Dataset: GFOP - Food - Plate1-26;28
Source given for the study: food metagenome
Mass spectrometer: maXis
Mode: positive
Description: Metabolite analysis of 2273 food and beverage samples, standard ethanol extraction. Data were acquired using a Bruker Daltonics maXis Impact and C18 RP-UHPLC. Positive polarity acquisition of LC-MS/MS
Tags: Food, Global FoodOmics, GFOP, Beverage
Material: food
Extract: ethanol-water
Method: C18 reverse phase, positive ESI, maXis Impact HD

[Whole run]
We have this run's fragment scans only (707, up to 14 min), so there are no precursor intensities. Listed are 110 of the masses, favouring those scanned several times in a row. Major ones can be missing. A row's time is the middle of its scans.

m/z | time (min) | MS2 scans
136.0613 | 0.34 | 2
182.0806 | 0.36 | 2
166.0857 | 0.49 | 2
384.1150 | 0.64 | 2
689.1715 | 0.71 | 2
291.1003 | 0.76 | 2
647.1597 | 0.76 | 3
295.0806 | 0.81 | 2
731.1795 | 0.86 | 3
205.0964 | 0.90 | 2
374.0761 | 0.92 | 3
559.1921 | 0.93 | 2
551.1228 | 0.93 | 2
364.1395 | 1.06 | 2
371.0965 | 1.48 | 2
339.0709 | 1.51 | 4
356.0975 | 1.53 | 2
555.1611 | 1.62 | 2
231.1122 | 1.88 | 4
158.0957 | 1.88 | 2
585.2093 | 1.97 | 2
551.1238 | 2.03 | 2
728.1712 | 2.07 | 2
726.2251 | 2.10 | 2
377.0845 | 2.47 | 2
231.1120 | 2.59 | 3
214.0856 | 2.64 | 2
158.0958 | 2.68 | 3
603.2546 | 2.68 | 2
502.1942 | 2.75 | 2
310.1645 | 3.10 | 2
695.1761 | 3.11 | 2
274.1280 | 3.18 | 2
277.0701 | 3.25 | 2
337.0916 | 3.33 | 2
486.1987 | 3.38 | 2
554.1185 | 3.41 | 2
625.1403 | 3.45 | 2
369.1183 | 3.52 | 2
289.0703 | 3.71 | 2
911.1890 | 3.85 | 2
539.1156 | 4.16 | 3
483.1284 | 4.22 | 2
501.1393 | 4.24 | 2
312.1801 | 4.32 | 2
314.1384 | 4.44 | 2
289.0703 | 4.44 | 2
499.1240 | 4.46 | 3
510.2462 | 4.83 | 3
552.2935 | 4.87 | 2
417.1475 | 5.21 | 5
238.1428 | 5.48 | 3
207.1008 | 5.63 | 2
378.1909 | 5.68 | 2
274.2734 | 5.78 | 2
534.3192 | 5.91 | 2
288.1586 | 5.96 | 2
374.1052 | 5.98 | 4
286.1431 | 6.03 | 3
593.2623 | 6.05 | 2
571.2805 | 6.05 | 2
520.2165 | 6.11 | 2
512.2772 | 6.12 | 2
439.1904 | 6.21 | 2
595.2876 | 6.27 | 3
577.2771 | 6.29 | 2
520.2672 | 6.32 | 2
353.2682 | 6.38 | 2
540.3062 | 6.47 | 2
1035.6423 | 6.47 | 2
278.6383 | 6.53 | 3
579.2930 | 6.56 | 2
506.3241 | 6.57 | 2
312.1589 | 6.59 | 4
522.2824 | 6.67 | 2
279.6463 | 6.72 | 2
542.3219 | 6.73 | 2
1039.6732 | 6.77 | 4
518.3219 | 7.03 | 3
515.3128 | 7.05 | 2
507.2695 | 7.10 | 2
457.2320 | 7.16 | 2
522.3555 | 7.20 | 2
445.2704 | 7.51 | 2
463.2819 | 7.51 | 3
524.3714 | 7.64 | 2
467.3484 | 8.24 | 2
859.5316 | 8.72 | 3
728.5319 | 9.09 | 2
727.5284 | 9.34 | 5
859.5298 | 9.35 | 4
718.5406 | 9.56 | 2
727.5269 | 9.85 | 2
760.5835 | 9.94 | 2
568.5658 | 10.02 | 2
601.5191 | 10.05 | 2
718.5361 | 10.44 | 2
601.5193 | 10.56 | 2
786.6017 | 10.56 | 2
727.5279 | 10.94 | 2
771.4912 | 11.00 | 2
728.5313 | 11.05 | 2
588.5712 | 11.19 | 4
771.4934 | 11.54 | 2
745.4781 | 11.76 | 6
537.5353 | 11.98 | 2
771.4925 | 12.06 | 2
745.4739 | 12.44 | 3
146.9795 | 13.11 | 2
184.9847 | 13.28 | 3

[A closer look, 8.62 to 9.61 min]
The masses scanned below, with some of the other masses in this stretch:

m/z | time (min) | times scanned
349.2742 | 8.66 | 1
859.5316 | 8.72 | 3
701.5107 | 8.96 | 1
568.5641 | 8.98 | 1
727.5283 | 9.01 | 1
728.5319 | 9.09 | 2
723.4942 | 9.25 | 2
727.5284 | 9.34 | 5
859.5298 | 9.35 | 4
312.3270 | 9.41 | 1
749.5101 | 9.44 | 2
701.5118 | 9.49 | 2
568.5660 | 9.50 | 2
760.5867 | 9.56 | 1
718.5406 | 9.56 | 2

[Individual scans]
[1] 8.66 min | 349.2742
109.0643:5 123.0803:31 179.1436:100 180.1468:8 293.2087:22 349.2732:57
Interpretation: Composition C22H37O3+; not identified further. A better scan would help confirm this.

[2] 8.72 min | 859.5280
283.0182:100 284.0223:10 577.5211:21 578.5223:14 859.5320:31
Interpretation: Ion C43H81NaO13P+, likely [M+Na]+ of C43H81O13P; structure open. Likely class: Glycerophospholipids.

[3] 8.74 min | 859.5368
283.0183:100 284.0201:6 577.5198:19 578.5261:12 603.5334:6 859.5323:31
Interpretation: Ion C43H81NaO13P+, likely [M+Na]+ of C43H81O13P; structure open. Likely class: Glycerophospholipids.
Assigned peaks:
  577.5198 C37H69O4+
  859.5323 C43H81NaO13P+ (precursor)

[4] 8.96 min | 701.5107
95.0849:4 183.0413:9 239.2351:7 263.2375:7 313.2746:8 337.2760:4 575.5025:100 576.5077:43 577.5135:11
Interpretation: [M+H]+ of C39H73O8P; a weak lead is 1-palmitoyl-2-linoleoyl-glycero-3-phosphoethanol, CCCCCC=CCC=CCCCCCCCC(=O)OC(COC(=O)CCCCCCCCCCCCCCC)COP(=O)(O)OCC or something close to it.
Assigned peaks:
  95.0849 C7H11+
  183.0413 C5H12O5P+
  239.2351 C16H31O+
  263.2375 C18H31O+
  575.5025 C37H67O4+

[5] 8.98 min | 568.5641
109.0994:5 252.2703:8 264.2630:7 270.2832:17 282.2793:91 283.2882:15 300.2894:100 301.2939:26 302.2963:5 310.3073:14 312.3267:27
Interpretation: Composition C36H74NO3+; not identified further.
Assigned peaks:
  282.2793 C18H36NO+
  300.2894 C18H38NO2+
  310.3073 C20H40NO+
  312.3267 C20H42NO+

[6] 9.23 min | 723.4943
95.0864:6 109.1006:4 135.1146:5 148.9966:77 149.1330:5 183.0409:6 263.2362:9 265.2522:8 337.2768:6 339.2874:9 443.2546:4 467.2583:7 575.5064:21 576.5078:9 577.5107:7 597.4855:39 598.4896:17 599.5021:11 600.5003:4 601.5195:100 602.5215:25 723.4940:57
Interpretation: Tentative composition C39H73NaO8P+.

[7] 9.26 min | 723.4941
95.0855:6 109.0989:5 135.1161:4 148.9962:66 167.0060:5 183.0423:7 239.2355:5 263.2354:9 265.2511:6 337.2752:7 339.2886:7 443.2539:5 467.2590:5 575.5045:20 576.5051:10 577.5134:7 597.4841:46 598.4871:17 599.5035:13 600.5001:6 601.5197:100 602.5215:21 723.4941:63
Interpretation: Tentative composition C39H73NaO8P+. Likely class: Glycerophospholipids.
Assigned peaks:
  95.0855 C7H11+
  135.1161 C10H15+
  148.9962 C2H7NaO4P+
  183.0423 C12H7O2+
  239.2355 C16H31O+
  263.2354 C18H31O+
  265.2511 C18H33O+
  339.2886 C21H39O3+
  575.5045 C37H67O4+
  723.4941 C39H73NaO8P+ (precursor)

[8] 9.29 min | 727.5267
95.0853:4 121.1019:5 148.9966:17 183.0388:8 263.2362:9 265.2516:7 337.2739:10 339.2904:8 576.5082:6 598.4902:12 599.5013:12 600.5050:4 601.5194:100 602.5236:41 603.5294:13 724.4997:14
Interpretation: [M+H]+ of C41H75O8P; a weak lead is CCCCCC=CCC=CCCCCCCCC(=O)OC(COC(=O)CCCCCCCC=CCCCCCCCC)COP(=O)(O)OCC or something close to it.
Assigned peaks:
  95.0853 C7H11+
  263.2362 C18H31O+
  265.2516 C18H33O+
  337.2739 C21H37O3+
  598.4902 C39H66O4+•
  599.5013 C39H67O4+
  601.5194 C39H69O4+

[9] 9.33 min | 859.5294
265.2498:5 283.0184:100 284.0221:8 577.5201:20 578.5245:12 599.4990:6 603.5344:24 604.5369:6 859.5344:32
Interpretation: Ion C43H81NaO13P+, likely [M+Na]+ of C43H81O13P; structure open. Likely class: Glycerophospholipids.
Assigned peaks:
  577.5201 C37H69O4+
  603.5344 C39H71O4+
  859.5344 C43H81NaO13P+ (precursor)

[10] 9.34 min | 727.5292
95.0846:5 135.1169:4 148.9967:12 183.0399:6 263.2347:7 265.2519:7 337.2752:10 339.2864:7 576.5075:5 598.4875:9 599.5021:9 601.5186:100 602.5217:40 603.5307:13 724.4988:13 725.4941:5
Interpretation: [M+H]+ of C41H75O8P; a weak lead is CCCCCC=CCC=CCCCCCCCC(=O)OC(COC(=O)CCCCCCCC=CCCCCCCCC)COP(=O)(O)OCC or something close to it.
Assigned peaks:
  95.0846 C7H11+
  135.1169 C10H15+
  183.0399 C5H12O5P+
  263.2347 C18H31O+
  265.2519 C18H33O+
  339.2864 C21H39O3+
  599.5021 C39H67O4+
  601.5186 C39H69O4+
  603.5307 C39H71O4+

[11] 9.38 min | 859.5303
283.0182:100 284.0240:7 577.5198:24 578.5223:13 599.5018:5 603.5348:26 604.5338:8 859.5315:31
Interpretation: Ion C43H81NaO13P+, likely [M+Na]+ of C43H81O13P; structure open. Likely class: Glycerophospholipids.
Assigned peaks:
  577.5198 C37H69O4+
  603.5348 C39H71O4+
  859.5315 C43H81NaO13P+ (precursor)

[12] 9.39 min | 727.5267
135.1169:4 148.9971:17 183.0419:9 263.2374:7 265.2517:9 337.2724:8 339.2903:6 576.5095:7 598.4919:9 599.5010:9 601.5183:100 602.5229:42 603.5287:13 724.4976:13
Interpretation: [M+H]+ of C41H75O8P; a weak lead is CCCCCC=CCC=CCCCCCCCC(=O)OC(COC(=O)CCCCCCCC=CCCCCCCCC)COP(=O)(O)OCC or something close to it.
Assigned peaks:
  135.1169 C10H15+
  183.0419 C5H12O5P+
  263.2374 C18H31O+
  265.2517 C18H33O+
  337.2724 C21H37O3+
  599.5010 C39H67O4+
  601.5183 C39H69O4+

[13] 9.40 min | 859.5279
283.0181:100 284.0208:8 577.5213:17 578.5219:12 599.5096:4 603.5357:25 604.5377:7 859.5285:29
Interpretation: Ion C43H81NaO13P+, likely [M+Na]+ of C43H81O13P; structure open. Likely class: Glycerophospholipids.
Assigned peaks:
  603.5357 C39H71O4+
  859.5285 C43H81NaO13P+ (precursor)

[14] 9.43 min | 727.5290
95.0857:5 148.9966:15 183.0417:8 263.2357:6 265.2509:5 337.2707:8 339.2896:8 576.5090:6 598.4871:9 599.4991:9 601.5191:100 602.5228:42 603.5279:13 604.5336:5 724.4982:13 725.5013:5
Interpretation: [M+H]+ of C41H75O8P; a weak lead is CCCCCC=CCC=CCCCCCCCC(=O)OC(COC(=O)CCCCCCCC=CCCCCCCCC)COP(=O)(O)OCC or something close to it.
Assigned peaks:
  95.0857 C7H11+
  183.0417 C5H12O5P+
  263.2357 C18H31O+
  265.2509 C18H33O+
  337.2707 C21H37O3+
  339.2896 C21H39O3+
  599.4991 C39H67O4+
  601.5191 C39H69O4+

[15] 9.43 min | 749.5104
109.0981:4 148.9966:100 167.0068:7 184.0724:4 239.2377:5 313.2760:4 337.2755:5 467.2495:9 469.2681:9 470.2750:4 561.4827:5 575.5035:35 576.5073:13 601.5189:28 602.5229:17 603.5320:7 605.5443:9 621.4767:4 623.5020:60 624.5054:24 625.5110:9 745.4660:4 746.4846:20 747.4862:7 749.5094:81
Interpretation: Ion C41H75NaO8P+, likely [M+Na]+ of C41H75O8P; structure open.
Assigned peaks:
  148.9966 C2H7NaO4P+
  167.0068 C2H9NaO5P+
  467.2495 C23H41NaO6P+
  575.5035 C37H67O4+
  601.5189 C39H69O4+
  749.5094 C41H75NaO8P+ (precursor)

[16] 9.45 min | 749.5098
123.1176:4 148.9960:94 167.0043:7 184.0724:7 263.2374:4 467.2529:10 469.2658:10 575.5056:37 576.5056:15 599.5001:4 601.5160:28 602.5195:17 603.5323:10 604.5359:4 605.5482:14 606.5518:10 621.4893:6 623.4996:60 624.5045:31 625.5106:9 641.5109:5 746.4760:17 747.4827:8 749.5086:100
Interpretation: Ion C41H75NaO8P+, likely [M+Na]+ of C41H75O8P; structure open.
Assigned peaks:
  148.9960 C2H7NaO4P+
  263.2374 C18H31O+
  469.2658 C23H43NaO6P+
  749.5086 C41H75NaO8P+ (precursor)

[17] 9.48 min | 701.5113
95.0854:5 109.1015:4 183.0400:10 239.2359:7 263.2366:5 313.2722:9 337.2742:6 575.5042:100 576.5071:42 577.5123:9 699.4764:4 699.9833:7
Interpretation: [M+H]+ of C39H73O8P; a weak lead is 1-palmitoyl-2-linoleoyl-glycero-3-phosphoethanol, CCCCCC=CCC=CCCCCCCCC(=O)OC(COC(=O)CCCCCCCCCCCCCCC)COP(=O)(O)OCC or something close to it. Likely class: Glycerophospholipids.
Assigned peaks:
  95.0854 C7H11+
  109.1015 C8H13+
  183.0400 C5H12O5P+
  239.2359 C16H31O+
  263.2366 C18H31O+
  313.2722 C19H37O3+
  337.2742 C21H37O3+
  575.5042 C37H67O4+

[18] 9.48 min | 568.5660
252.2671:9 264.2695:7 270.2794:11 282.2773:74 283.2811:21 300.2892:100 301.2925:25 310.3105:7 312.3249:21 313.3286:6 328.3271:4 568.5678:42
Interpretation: Composition C36H74NO3+; not identified further.
Assigned peaks:
  252.2671 C17H34N+
  270.2794 C17H36NO+
  282.2773 C18H36NO+
  300.2892 C18H38NO2+
  310.3105 C20H40NO+
  312.3249 C20H42NO+
  568.5678 C36H74NO3+ (precursor)

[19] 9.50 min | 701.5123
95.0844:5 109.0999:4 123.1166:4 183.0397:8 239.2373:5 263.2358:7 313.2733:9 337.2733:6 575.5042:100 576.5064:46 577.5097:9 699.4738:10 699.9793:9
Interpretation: [M+H]+ of C39H73O8P; a weak lead is 1-palmitoyl-2-linoleoyl-glycero-3-phosphoethanol, CCCCCC=CCC=CCCCCCCCC(=O)OC(COC(=O)CCCCCCCCCCCCCCC)COP(=O)(O)OCC or something close to it. Likely class: Glycerophospholipids.
Assigned peaks:
  95.0844 C7H11+
  109.0999 C8H13+
  123.1166 C9H15+
  183.0397 C5H12O5P+
  239.2373 C16H31O+
  263.2358 C18H31O+
  313.2733 C19H37O3+
  337.2733 C21H37O3+
  575.5042 C37H67O4+

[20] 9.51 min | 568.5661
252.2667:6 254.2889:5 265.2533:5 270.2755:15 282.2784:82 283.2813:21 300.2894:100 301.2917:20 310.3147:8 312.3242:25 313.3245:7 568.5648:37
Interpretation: Formula candidates: C36H74NO3+ 0.76. The first would be C36H73NO3 as [M+H]+. Assuming C36H74NO3+: assigned ions: 312.3242 C20H42NO+, 300.2894 C18H38NO2+, 282.2784 C18H36NO+, 252.2667 C17H34N+. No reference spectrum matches.

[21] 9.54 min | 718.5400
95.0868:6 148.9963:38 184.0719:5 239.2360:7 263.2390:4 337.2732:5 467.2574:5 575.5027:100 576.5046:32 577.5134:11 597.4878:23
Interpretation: Composition C39H77NO8P+; not identified further. Likely class: Glycerophospholipids.
Assigned peaks:
  184.0719 C5H15NO4P+
  239.2360 C16H31O+
  337.2732 C21H37O3+
  575.5027 C37H67O4+
  577.5134 C37H69O4+

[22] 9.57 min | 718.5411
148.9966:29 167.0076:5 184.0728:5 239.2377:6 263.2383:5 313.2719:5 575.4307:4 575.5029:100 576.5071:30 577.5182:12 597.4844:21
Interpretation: [M+NH4]+ of C39H73O8P; a weak lead is 1-palmitoyl-2-linoleoyl-glycero-3-phosphoethanol, CCCCCC=CCC=CCCCCCCCC(=O)OC(COC(=O)CCCCCCCCCCCCCCC)COP(=O)(O)OCC or something close to it. Likely class: Glycerophospholipids.
Assigned peaks:
  184.0728 C5H15NO4P+
  313.2719 C19H37O3+
  575.5029 C37H67O4+
  577.5182 C37H69O4+
  597.4844 C32H70O7P+

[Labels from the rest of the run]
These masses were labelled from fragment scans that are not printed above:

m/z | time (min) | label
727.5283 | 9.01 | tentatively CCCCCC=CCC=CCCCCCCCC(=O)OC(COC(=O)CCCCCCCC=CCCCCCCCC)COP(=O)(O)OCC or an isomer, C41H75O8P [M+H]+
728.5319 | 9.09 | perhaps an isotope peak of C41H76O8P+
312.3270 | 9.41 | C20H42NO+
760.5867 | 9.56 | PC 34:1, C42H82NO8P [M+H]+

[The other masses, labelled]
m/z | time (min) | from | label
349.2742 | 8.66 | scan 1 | probably C22H37O3+
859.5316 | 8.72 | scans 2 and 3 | probably C43H81O13P [M+Na]+
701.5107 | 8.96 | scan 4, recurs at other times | tentatively 1-palmitoyl-2-linoleoyl-glycero-3-phosphoethanol or an isomer, C39H73O8P [M+H]+ (perhaps background, or a peak's tail)
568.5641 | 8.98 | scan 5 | C36H74NO3+
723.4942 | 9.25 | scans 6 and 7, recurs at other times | tentatively C39H73NaO8P+ (perhaps background, or a peak's tail)
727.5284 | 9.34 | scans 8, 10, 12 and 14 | tentatively CCCCCC=CCC=CCCCCCCCC(=O)OC(COC(=O)CCCCCCCC=CCCCCCCCC)COP(=O)(O)OCC or an isomer, C41H75O8P [M+H]+
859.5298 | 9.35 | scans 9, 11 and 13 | probably C43H81O13P [M+Na]+
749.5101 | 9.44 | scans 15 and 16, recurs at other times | probably C41H75O8P [M+Na]+ (perhaps background, or a peak's tail)
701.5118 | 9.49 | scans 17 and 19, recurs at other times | tentatively 1-palmitoyl-2-linoleoyl-glycero-3-phosphoethanol or an isomer, C39H73O8P [M+H]+ (perhaps background, or a peak's tail)
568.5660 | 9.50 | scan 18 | C36H74NO3+
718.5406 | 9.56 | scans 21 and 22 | tentatively 1-palmitoyl-2-linoleoyl-glycero-3-phosphoethanol or an isomer, C39H73O8P [M+NH4]+